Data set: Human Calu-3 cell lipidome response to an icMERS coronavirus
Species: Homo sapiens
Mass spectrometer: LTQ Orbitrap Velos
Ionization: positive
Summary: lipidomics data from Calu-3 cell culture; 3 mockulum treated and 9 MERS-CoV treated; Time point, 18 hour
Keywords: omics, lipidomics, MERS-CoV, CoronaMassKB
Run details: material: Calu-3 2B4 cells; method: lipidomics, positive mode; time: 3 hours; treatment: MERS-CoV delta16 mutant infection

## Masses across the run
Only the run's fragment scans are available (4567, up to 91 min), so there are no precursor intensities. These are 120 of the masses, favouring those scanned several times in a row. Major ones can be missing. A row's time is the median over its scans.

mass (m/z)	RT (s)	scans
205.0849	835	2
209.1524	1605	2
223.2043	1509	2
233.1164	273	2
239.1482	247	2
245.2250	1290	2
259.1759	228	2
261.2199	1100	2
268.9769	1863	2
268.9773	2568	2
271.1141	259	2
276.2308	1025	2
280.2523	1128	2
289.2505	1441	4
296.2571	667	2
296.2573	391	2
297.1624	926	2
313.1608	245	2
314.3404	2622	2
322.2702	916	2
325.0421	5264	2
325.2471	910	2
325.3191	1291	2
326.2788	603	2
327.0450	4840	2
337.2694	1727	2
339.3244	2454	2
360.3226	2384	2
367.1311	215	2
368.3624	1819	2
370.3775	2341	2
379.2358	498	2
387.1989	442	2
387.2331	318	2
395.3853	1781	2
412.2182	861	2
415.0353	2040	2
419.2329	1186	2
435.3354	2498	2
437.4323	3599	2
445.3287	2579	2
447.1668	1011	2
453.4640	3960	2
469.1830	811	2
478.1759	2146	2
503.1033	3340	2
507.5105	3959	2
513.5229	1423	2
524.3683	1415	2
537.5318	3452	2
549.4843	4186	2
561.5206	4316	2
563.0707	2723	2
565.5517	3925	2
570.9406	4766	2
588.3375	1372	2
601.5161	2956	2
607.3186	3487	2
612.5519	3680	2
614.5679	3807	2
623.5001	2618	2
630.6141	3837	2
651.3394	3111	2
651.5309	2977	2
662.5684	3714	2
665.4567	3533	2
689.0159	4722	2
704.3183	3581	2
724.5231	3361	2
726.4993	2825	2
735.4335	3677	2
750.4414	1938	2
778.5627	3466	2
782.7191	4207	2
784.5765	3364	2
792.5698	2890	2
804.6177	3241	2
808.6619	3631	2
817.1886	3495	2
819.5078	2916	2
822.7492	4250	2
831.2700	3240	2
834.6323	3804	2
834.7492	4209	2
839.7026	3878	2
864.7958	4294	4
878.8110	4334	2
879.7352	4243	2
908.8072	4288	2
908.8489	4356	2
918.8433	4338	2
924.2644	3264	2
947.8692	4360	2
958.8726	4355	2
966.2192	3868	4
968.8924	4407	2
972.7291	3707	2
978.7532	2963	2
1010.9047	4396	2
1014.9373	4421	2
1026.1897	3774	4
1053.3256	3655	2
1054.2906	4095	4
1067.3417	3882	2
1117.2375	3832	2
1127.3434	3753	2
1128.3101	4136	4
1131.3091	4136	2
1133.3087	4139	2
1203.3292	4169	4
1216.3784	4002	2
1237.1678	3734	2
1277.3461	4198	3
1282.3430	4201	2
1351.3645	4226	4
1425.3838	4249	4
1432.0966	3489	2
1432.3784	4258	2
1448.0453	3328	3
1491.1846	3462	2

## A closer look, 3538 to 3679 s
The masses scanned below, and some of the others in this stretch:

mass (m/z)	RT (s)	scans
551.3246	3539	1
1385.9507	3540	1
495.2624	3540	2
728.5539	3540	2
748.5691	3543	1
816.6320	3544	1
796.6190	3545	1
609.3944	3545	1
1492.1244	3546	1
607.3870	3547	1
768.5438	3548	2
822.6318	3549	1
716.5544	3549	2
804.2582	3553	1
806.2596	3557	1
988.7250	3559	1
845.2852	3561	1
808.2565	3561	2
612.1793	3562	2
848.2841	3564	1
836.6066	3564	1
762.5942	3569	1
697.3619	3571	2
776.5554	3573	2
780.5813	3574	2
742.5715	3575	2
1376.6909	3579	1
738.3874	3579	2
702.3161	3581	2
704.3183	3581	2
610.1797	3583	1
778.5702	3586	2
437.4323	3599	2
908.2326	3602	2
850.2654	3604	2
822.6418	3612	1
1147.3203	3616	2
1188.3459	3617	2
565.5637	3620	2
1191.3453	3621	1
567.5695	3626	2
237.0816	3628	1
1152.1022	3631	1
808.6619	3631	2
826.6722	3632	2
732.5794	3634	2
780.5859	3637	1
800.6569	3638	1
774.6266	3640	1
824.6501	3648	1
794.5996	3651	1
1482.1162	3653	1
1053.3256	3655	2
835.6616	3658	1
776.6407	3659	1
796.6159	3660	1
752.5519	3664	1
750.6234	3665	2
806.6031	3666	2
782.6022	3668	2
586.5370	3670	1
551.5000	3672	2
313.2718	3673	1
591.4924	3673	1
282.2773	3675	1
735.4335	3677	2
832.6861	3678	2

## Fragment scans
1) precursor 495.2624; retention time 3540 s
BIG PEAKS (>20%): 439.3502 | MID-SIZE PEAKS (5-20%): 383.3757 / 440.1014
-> Ion formula C30H40O4P+; adduct and structure open. A better scan would help confirm this. Much of the strong signal is not assigned to this ion.

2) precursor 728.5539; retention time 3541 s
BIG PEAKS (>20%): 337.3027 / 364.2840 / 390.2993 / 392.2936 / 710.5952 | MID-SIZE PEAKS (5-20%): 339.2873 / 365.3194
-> Ion C41H79NO7P+, likely [M+H]+ of C41H78NO7P; structure open. (p = 0.92). Class: Glycerophospholipids. A better scan would help confirm this.
Peak assignments: m/z 392.2936 C27H38NO+ | m/z 390.2993 C24H40NO3+ | m/z 365.3194 C27H41+ | m/z 364.2840 C22H38NO3+ | m/z 339.2873 C21H39O3+

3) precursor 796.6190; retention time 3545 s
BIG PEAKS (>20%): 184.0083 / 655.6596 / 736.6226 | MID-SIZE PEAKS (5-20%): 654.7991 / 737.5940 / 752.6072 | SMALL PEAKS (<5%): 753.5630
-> Tentative composition C46H87NO7P+. A better scan would help confirm this.

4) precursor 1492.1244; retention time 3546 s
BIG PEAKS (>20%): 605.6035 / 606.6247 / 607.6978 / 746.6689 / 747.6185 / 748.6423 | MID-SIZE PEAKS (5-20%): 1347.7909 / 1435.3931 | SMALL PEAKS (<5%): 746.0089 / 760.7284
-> Ion formula C82H161N2O16P2+; adduct and structure open. This ion alone may not settle the call. Much of the strong signal is not assigned to this ion.

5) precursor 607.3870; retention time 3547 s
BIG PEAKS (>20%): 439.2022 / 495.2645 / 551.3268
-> Ion C38H56O4P+, likely [M+H]+ of C38H55O4P; structure open. (p = 0.87). Class: Organic phosphoric acids and derivatives.
Ranked candidates for C38H55O4P [M+H]+: CC(C)(C)c1ccc(OP(=O)(Oc2ccc(C(C)(C)C)cc2C(C)(C)C)Oc2ccc(C(C)(C)C)cc2C(C)(C)C)cc1 (in silico): 0.16 | (2-tert-butylphenyl) bis(2,4-ditert-butylphenyl) phosphate, CC(C)(C)c1ccc(OP(=O)(Oc2ccccc2C(C)(C)C)Oc2ccc(C(C)(C)C)cc2C(C)(C)C)c(C(C)(C)C)c1: 0.04 | something else: 0.80
Peak assignments: m/z 551.3268 C34H48O4P+ | m/z 495.2645 C30H40O4P+ | m/z 439.2022 C26H32O4P+

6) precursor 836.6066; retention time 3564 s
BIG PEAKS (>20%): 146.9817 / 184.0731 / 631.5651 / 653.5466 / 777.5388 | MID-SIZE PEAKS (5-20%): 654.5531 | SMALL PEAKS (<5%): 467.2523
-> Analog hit: PC 34:1 | [M+Na]+ | delta +54.0470 | +C4H6. Ion C46H88NNaO8P+, neutral C46H88NO8P. The link is tentative.
Peak assignments: m/z 777.5388 C43H79NaO8P+ | m/z 467.2523 C23H41NaO6P+ | m/z 146.9817 C2H5NaO4P+

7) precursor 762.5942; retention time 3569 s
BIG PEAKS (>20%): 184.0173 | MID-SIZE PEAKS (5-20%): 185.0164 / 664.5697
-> Tentative composition C42H85NO8P+. A better scan would help confirm this.

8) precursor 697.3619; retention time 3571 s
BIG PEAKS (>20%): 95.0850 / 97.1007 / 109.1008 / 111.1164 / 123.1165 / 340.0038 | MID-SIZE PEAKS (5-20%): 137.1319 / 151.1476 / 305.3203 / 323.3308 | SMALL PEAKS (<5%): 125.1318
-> Fragments with one fitting formula: 151.1476 C11H19+, 137.1319 C10H17+, 123.1165 C9H15+, 111.1164 C8H15+, 109.1008 C8H13+, 97.1007 C7H13+, 95.0850 C7H11+. Formula: undetermined. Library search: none.

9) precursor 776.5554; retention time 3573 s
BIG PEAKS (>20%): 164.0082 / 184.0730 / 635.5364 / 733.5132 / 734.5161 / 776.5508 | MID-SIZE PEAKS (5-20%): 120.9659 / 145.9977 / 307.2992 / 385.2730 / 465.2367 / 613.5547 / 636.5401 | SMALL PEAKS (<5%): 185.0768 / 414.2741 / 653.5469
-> Tentative composition C45H79NO7P+. A better scan would help confirm this. (p = 0.70).
Peak assignments: m/z 776.5508 C45H79NO7P+ precursor | m/z 733.5132 C43H74O7P+ | m/z 653.5469 C43H73O4+ | m/z 613.5547 C41H73O3+ | m/z 385.2730 C25H37O3+ | m/z 307.2992 C21H39O+ | m/z 184.0730 C5H15NO4P+

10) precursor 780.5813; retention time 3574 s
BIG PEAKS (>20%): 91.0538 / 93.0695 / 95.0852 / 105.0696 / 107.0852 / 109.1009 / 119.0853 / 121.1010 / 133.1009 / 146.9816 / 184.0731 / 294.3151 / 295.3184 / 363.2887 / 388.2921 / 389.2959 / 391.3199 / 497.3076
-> Fragments with one fitting formula: 133.1009 C10H13+, 121.1010 C9H13+, 119.0853 C9H11+, 109.1009 C8H13+, 107.0852 C8H11+, 105.0696 C8H9+, 95.0852 C7H11+, 93.0695 C7H9+, 91.0538 C7H7+. Often a marker: 91.0538 (benzyl or tropylium); isomers are possible. Formula: undetermined. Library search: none.

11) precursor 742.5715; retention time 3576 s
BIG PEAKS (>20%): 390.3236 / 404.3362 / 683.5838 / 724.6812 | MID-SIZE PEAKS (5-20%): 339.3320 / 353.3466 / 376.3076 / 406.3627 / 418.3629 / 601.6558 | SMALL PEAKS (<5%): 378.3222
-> Tentative composition C42H81NO7P+. A better scan would help confirm this.

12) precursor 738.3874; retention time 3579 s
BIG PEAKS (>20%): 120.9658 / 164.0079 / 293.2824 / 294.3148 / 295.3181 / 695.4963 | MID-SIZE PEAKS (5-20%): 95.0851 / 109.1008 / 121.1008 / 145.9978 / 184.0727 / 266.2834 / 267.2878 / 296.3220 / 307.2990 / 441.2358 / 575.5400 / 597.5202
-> Fragments with one fitting formula: 121.1008 C9H13+, 109.1008 C8H13+, 95.0851 C7H11+. Formula: undetermined. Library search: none.

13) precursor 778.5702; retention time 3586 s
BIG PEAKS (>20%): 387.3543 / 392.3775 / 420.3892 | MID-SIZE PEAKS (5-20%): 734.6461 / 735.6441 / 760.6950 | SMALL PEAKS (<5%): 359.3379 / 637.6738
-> Tentative composition C45H81NO7P+. Much of the strong signal is not assigned to this ion.

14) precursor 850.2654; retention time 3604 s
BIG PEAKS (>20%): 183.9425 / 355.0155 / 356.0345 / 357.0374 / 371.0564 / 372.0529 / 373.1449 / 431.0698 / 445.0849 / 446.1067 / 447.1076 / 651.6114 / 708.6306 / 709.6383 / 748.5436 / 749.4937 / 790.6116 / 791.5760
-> Likely siloxane background ion. A better scan would help confirm this. (p = 0.91)

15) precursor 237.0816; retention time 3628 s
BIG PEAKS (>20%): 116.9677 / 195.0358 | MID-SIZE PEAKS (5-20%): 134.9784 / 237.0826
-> Likely inorganic or metal-containing ion. (p = 0.93)

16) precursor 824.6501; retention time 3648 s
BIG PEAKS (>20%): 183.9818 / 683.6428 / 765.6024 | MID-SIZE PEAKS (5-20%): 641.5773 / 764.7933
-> Tentative composition C48H91NO7P+. (p = 0.81). Class: Glycerophospholipids. A better scan would help confirm this.
Peak assignments: m/z 765.6024 C45H84NO6P+• | m/z 683.6428 C43H88O3P+

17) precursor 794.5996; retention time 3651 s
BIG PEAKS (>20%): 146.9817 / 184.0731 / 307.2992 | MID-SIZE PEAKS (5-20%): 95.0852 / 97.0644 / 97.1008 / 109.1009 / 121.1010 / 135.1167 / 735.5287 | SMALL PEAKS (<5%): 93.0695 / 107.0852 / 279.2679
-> Tentatively the lipid PC O-36:2 (C44H86NO7P, [M+Na]+). (p = 0.65).
Peak assignments: m/z 735.5287 C41H77NaO7P+ | m/z 307.2992 C21H39O+ | m/z 279.2679 C19H35O+ | m/z 146.9817 C2H5NaO4P+ | m/z 135.1167 C10H15+ | m/z 121.1010 C9H13+ | m/z 109.1009 C8H13+ | m/z 107.0852 C8H11+ | m/z 97.1008 C7H13+ | m/z 97.0644 C6H9O+ | m/z 95.0852 C7H11+ | m/z 93.0695 C7H9+

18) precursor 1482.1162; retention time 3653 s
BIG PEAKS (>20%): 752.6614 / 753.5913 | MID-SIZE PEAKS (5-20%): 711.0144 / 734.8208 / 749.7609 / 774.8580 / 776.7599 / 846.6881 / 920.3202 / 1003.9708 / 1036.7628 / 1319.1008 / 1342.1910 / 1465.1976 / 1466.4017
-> Tentative composition C82H160N2NaO14P2+. This ion alone may not settle the call. Much of the strong signal is not assigned to this ion.

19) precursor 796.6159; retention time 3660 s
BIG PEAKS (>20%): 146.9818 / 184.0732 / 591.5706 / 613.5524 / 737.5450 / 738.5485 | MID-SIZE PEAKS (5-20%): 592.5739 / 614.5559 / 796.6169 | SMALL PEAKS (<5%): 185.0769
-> Tentative composition C44H88NNaO7P+. (p = 0.80). Class: Glycerophospholipids.
Peak assignments: m/z 796.6169 C44H88NNaO7P+ precursor | m/z 737.5450 C41H79NaO7P+ | m/z 591.5706 C39H75O3+ | m/z 146.9818 C2H5NaO4P+

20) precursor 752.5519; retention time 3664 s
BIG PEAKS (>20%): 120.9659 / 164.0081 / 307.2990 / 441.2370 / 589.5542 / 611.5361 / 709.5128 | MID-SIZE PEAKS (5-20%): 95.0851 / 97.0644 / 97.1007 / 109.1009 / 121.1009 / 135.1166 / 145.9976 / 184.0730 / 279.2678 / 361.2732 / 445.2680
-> Precursor loses C2H8NO4P to 611.5361. Fragments with one fitting formula: 135.1166 C10H15+, 121.1009 C9H13+, 109.1009 C8H13+, 97.1007 C7H13+, 97.0644 C6H9O+, 95.0851 C7H11+. Formula: undetermined. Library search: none.

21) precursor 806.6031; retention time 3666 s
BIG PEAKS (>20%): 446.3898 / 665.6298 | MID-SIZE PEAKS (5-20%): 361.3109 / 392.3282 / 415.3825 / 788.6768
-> Ion formula C47H85NO7P+; adduct and structure open. (p = 0.95). Class: Glycerophospholipids. A better scan would help confirm this.
Peak assignments: m/z 392.3282 C21H47NO3P+ | m/z 361.3109 C24H41O2+

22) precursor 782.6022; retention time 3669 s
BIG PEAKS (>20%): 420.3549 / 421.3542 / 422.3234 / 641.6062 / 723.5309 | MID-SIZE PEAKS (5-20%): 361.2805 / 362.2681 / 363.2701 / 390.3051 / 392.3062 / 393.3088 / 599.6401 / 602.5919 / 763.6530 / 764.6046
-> Tentative composition C45H85NO7P+. A better scan would help confirm this.

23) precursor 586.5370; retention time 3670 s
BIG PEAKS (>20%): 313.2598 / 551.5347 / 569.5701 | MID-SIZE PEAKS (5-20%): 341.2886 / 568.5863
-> Tentatively the lipid Cer 35:0;O4 (C35H71NO5, [M+H]+).

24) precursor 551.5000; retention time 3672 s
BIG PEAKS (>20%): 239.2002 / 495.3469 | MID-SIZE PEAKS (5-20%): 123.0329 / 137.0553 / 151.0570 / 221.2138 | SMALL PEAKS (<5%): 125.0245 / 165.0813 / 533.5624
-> Tentative composition C35H67O4+. (p = 0.89).
Peak assignments: m/z 239.2002 C15H27O2+

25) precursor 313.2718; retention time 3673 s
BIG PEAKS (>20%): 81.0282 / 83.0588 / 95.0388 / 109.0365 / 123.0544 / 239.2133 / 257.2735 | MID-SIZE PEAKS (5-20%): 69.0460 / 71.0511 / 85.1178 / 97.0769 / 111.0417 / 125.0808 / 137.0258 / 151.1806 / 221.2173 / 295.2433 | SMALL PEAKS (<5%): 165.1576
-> Tentative composition C19H37O3+. A better scan would help confirm this. Much of the strong signal is not assigned to this ion.

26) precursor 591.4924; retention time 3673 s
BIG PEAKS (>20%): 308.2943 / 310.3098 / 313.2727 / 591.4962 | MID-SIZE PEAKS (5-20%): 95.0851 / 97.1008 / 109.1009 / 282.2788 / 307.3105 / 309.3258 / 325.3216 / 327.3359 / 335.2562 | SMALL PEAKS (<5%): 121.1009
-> Tentative composition C35H68NaO5+. Much of the strong signal is not assigned to this ion.

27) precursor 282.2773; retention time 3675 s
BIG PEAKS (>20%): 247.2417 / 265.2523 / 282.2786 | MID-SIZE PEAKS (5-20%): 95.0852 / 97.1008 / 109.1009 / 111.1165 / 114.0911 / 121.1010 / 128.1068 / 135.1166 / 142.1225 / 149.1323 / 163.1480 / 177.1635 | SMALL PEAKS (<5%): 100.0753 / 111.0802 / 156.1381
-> Tentatively the lipid FA 18:1 amide (C18H35NO, [M+H]+). (p = 0.61).
Peak assignments: m/z 282.2786 C18H36NO+ precursor | m/z 265.2523 C18H33O+ | m/z 247.2417 C18H31+ | m/z 156.1381 C9H18NO+ | m/z 149.1323 C11H17+ | m/z 142.1225 C8H16NO+ | m/z 135.1166 C10H15+ | m/z 128.1068 C7H14NO+ | m/z 121.1010 C9H13+ | m/z 114.0911 C6H12NO+ | m/z 111.1165 C8H15+ | m/z 111.0802 C7H11O+ | m/z 109.1009 C8H13+ | m/z 100.0753 C5H10NO+ | m/z 97.1008 C7H13+ | m/z 95.0852 C7H11+

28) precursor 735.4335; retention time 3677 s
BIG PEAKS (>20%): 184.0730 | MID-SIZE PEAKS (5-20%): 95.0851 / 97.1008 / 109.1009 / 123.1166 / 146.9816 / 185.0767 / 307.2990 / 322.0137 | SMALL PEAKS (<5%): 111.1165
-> Fragments with one fitting formula: 123.1166 C9H15+, 109.1009 C8H13+, 97.1008 C7H13+, 95.0851 C7H11+. Formula: undetermined. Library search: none.

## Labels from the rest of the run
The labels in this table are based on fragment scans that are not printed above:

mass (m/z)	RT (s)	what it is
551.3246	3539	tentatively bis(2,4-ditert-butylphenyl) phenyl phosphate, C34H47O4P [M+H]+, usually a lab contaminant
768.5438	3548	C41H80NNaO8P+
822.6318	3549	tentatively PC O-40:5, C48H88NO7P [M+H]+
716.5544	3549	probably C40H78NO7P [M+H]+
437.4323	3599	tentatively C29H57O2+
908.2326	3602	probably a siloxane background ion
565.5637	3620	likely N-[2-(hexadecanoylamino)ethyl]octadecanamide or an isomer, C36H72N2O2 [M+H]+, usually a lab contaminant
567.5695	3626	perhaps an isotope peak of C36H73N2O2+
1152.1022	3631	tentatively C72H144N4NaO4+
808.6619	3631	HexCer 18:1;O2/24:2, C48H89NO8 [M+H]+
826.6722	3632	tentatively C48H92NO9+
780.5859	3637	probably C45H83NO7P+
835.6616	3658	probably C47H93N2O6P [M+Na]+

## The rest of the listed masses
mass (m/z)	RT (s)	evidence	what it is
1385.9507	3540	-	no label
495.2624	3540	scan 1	probably C30H40O4P+ (the spectrum may be mixed)
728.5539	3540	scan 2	probably C41H78NO7P [M+H]+
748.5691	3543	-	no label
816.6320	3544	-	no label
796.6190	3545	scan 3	tentatively C46H87NO7P+
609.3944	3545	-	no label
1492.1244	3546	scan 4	probably C82H161N2O16P2+ (the spectrum may be mixed)
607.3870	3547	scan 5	probably C38H55O4P [M+H]+
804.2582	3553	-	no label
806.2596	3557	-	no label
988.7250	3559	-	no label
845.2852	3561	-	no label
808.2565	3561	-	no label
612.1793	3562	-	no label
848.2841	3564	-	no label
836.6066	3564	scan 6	probably C46H88NO8P [M+Na]+
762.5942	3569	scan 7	tentatively C42H85NO8P+
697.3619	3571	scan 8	no label
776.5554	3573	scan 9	tentatively C45H79NO7P+
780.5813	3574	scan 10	no label
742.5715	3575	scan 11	tentatively C42H81NO7P+
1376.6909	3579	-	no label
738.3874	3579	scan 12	no label
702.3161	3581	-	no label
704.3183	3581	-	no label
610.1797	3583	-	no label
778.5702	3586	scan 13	tentatively C45H81NO7P+ (the spectrum may be mixed)
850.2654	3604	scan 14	probably a siloxane background ion
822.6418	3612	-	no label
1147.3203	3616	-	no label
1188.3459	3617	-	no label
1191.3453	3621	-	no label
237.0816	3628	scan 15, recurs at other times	probably an inorganic or metal-containing ion (perhaps background, or a peak's tail)
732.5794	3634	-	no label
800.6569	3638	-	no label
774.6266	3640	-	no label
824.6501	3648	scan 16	tentatively C48H91NO7P+
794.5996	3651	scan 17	tentatively PC O-36:2, C44H86NO7P [M+Na]+
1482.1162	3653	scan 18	tentatively C82H160N2NaO14P2+ (the spectrum may be mixed)
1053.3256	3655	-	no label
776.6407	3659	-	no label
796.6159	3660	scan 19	tentatively C44H88NNaO7P+
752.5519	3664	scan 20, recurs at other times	no label (perhaps background, or a peak's tail)
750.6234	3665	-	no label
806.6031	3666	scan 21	probably C47H85NO7P+
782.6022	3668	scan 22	tentatively C45H85NO7P+
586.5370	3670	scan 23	tentatively Cer 35:0;O4, C35H71NO5 [M+H]+
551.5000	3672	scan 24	tentatively C35H67O4+
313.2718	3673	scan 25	tentatively C19H37O3+ (the spectrum may be mixed)
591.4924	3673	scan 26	tentatively C35H68NaO5+ (the spectrum may be mixed)
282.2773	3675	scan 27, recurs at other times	tentatively FA 18:1 amide, C18H35NO [M+H]+, usually a lab contaminant (perhaps background, or a peak's tail)
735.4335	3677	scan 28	no label
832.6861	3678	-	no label